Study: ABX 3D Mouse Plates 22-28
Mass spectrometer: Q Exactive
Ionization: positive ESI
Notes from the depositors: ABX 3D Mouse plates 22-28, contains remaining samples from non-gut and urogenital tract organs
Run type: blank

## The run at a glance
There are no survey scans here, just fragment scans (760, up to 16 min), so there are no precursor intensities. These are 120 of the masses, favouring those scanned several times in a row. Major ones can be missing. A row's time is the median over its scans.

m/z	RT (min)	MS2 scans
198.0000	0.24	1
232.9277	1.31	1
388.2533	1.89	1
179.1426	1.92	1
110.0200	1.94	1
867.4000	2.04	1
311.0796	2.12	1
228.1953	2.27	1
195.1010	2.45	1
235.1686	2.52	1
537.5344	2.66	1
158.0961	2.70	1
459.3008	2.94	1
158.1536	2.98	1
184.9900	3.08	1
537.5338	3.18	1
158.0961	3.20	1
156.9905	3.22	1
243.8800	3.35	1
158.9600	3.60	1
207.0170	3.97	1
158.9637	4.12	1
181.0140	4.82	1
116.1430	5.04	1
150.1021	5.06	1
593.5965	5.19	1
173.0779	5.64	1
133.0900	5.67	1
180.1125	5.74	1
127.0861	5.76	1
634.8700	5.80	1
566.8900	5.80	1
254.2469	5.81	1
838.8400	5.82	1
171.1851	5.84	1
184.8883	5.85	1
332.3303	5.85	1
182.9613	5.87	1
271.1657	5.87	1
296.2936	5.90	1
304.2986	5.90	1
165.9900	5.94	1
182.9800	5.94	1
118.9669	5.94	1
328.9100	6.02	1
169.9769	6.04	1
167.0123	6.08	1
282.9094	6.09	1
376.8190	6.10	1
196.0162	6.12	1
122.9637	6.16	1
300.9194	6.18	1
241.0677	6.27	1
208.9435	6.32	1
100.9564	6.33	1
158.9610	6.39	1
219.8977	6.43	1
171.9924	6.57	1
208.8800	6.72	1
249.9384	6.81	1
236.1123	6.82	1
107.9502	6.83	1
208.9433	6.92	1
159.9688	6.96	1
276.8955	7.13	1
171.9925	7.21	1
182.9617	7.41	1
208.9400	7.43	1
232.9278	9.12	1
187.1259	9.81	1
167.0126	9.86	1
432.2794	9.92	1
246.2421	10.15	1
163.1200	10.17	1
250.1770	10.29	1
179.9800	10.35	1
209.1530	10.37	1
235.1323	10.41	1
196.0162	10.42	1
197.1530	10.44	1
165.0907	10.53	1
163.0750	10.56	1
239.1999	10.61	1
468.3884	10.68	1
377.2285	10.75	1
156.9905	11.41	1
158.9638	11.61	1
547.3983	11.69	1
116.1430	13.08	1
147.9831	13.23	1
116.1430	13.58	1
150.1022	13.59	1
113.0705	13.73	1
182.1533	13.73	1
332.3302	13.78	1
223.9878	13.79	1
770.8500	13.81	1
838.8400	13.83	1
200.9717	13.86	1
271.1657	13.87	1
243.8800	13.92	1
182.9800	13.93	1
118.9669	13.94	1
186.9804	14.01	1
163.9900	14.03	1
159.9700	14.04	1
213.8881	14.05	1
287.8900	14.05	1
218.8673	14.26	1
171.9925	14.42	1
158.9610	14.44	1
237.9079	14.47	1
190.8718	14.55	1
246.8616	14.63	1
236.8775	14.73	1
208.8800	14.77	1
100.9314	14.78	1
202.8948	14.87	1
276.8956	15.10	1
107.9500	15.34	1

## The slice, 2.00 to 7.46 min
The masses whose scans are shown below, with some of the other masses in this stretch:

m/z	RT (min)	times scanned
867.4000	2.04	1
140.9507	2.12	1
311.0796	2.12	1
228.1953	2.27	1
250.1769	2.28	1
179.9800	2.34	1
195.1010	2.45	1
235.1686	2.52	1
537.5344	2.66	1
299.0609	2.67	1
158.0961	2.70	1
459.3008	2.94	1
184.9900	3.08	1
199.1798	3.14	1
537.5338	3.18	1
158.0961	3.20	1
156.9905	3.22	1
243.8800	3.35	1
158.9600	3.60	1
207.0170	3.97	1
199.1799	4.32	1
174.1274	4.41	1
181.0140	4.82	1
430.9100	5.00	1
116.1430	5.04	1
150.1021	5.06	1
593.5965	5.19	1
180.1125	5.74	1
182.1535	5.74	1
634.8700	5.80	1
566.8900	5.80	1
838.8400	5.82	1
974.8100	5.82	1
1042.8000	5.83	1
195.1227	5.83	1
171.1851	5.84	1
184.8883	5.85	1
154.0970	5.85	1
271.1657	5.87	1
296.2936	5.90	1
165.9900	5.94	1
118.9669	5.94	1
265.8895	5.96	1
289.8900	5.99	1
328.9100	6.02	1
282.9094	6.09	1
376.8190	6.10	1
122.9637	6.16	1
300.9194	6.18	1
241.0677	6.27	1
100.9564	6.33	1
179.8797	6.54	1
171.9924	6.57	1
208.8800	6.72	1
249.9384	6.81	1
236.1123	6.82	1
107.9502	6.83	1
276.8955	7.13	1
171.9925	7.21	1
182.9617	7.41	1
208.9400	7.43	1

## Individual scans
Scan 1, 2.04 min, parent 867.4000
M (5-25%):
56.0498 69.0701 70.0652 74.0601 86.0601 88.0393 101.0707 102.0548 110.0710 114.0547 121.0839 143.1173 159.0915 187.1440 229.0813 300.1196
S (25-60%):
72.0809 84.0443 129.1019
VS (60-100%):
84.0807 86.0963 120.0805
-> Unknown.

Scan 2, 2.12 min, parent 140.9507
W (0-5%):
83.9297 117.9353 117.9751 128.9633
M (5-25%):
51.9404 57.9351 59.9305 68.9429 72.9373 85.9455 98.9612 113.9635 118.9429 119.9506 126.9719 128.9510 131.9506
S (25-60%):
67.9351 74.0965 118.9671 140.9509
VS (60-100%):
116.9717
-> Likely inorganic or metal-containing ion.

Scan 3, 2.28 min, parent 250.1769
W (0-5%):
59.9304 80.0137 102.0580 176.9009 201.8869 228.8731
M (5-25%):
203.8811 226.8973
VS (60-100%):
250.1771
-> The ion is C13H25NNaO2+. This ion alone may not settle the call.

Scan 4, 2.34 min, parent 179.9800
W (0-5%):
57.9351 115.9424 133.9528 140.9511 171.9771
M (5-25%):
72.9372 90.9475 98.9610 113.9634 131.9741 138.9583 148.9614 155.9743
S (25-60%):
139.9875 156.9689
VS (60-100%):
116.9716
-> Likely inorganic or metal-containing ion.

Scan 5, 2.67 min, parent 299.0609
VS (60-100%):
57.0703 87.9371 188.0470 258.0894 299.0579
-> Best ion formula, uncertain: C12H16N2O3PS+.
Fragment ions:
- 299.0579 precursor
- 188.0470 C7H11NO3P+
- 57.0703 C4H9+

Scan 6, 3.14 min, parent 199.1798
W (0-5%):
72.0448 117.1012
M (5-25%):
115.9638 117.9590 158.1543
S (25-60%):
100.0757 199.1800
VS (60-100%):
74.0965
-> C11H23N2O+; most likely C11H22N2O as [M+H]+. No structure assigned.
Chance of each structure for C11H22N2O [M+H]+:
- 3-cyclohexyl-1,1-diethylurea, CCN(CC)C(=O)NC1CCCCC1 (0.19)
- something else (0.81)
Fragment ions:
- 199.1800 precursor
- 158.1543 C9H20NO+ loss of C2H3N
- 100.0757 C5H10NO+ loss of C6H13N
- 74.0965 C4H12N+

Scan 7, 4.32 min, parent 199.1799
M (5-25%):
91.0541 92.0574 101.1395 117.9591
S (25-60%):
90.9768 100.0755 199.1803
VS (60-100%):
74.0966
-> Best ion formula, uncertain: C11H23N2O+.
Chance of each structure for C11H22N2O [M+H]+:
- 3-cyclohexyl-1,1-diethylurea, CCN(CC)C(=O)NC1CCCCC1 (0.30)
- something else (0.70)
Fragment ions:
- 199.1803 precursor
- 100.0755 C5H10NO+ loss of C6H13N
- 91.0541 C7H7+
- 74.0966 C4H12N+

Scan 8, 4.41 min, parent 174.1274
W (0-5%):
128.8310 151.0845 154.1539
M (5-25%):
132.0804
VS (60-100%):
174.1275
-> C12H16N+; most likely C12H15N as [M+H]+. No structure assigned.
Fragment ions:
- 174.1275 precursor
- 132.0804 C9H10N+ loss of C3H6

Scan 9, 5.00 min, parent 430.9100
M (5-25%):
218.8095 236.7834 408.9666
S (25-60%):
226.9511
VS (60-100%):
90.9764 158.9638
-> Likely salt cluster ion.

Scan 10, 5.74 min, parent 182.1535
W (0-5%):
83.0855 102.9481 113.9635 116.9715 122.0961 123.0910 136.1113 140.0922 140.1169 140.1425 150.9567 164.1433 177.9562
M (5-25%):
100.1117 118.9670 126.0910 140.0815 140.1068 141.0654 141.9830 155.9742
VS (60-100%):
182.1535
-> Best ion formula, uncertain: C11H20NO+. The call may need more than this one scan.

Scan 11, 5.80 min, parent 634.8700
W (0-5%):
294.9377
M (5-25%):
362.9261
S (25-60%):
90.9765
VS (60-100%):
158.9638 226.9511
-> Likely inorganic or metal-containing ion.

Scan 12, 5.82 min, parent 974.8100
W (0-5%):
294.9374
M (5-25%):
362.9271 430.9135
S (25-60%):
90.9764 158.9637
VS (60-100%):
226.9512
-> Likely salt cluster ion.

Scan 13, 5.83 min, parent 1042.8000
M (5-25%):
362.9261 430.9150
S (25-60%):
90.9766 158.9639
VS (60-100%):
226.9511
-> Likely salt cluster ion.

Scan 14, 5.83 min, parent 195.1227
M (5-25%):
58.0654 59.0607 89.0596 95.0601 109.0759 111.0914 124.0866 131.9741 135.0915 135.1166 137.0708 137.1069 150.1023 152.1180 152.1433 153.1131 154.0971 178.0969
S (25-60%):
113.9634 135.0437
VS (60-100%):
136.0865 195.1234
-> Best ion formula, uncertain: C9H15N4O+.
Fragment ions:
- 195.1234 precursor
- 178.0969 C9H12N3O+ loss of NH3
- 154.0971 C7H12N3O+ loss of C2H3N
- 153.1131 C7H13N4+ loss of C2H2O
- 152.1180 C8H14N3+ loss of HNCO
- 150.1023 C8H12N3+ loss of CH3NO
- 137.1069 C8H13N2+ loss of CH2N2O
- 137.0708 C7H9N2O+ loss of C2H6N2
- 136.0865 C7H10N3+ loss of C2H5NO
- 135.0915 C8H11N2+ loss of CH4N2O
- 135.0437 C6H5N3O+•
- 124.0866 C6H10N3+ loss of C3H5NO
- 111.0914 C6H11N2+ loss of C3H4N2O
- 109.0759 C6H9N2+ loss of C3H6N2O
- 95.0601 C5H7N2+
- 59.0607 C2H7N2+
- 58.0654 C3H8N+

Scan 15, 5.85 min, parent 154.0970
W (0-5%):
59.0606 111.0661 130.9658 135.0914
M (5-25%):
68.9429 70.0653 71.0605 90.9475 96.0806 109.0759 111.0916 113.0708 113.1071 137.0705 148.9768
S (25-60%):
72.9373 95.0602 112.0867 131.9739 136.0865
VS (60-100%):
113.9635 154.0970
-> C7H12N3O+; most likely C7H11N3O as [M+H]+. No structure assigned.

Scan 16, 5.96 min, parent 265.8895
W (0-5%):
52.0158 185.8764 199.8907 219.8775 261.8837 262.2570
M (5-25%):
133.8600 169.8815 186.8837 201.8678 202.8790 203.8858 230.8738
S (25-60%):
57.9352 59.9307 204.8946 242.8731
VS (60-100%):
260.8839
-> Likely inorganic or metal-containing ion.

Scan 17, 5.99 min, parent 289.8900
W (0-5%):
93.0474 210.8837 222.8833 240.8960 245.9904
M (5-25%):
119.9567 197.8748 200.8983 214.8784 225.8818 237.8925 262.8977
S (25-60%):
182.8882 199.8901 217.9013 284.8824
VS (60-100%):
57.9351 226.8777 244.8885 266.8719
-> Likely inorganic or metal-containing ion.

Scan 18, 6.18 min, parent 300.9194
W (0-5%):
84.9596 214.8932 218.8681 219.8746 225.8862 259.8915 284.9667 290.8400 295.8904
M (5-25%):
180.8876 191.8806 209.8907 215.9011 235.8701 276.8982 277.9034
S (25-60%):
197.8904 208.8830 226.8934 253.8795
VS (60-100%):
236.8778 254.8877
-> Likely inorganic or metal-containing ion.

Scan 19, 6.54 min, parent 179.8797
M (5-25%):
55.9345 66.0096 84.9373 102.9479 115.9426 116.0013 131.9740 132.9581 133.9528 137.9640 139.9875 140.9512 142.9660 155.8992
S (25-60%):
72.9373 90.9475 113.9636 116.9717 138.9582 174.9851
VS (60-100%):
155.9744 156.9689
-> Likely inorganic or metal-containing ion.

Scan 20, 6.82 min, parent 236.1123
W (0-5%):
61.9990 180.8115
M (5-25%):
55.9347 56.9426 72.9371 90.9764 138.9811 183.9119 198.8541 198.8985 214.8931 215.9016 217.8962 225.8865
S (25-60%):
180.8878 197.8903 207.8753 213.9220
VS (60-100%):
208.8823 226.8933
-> Likely inorganic or metal-containing ion.

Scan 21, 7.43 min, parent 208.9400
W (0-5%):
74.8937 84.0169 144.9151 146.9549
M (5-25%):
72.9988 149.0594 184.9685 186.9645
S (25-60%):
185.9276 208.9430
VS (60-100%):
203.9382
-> Likely inorganic or metal-containing ion.

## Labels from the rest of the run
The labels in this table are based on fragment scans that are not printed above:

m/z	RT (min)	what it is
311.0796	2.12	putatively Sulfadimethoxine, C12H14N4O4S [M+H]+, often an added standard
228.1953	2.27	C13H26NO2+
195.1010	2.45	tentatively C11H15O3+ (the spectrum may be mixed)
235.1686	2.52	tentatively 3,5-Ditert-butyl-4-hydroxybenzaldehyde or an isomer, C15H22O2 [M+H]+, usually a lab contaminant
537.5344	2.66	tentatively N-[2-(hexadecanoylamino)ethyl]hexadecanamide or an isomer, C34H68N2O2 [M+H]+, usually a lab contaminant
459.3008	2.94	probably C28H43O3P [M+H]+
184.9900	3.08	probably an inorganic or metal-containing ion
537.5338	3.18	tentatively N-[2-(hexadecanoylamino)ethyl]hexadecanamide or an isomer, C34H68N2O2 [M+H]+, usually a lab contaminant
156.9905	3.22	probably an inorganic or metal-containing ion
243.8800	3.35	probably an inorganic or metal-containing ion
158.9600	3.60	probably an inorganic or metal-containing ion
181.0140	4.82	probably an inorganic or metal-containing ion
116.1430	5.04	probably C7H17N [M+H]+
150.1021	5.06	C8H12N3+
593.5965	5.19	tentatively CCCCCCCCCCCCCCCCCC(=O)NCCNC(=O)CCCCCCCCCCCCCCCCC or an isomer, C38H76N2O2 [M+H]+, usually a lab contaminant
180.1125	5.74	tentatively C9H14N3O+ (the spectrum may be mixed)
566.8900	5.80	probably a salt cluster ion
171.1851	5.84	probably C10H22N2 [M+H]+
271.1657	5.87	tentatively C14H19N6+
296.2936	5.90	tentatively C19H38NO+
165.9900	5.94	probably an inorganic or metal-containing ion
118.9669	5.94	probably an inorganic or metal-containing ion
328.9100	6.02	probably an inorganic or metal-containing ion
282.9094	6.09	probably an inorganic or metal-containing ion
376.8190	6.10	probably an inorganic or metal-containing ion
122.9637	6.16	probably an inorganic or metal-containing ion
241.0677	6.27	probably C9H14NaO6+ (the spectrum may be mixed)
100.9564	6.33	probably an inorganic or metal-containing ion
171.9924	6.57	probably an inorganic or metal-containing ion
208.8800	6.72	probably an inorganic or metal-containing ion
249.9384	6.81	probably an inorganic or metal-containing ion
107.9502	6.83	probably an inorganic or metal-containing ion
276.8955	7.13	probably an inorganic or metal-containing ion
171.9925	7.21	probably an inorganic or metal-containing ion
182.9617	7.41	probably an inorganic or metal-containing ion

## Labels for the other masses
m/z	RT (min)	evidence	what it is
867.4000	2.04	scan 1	no label
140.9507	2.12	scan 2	probably an inorganic or metal-containing ion
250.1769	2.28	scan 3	probably C13H25NNaO2+
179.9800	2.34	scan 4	probably an inorganic or metal-containing ion
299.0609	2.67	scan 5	tentatively C12H16N2O3PS+
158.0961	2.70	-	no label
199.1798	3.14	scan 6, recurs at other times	probably C11H22N2O [M+H]+ (perhaps background, or a peak's tail)
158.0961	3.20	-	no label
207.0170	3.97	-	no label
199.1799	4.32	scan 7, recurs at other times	tentatively C11H23N2O+ (perhaps background, or a peak's tail)
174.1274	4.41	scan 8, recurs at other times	probably C12H15N [M+H]+ (perhaps background, or a peak's tail)
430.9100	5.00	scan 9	probably a salt cluster ion
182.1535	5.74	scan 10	tentatively C11H20NO+
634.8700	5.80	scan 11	probably an inorganic or metal-containing ion
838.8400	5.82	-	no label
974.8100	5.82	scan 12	probably a salt cluster ion
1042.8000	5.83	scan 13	probably a salt cluster ion
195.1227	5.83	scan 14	tentatively C9H15N4O+
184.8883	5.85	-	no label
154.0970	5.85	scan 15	probably C7H11N3O [M+H]+
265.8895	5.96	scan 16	probably an inorganic or metal-containing ion
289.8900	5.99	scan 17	probably an inorganic or metal-containing ion
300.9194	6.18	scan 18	probably an inorganic or metal-containing ion
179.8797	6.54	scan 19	probably an inorganic or metal-containing ion
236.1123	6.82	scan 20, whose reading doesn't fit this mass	no label
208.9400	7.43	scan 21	probably an inorganic or metal-containing ion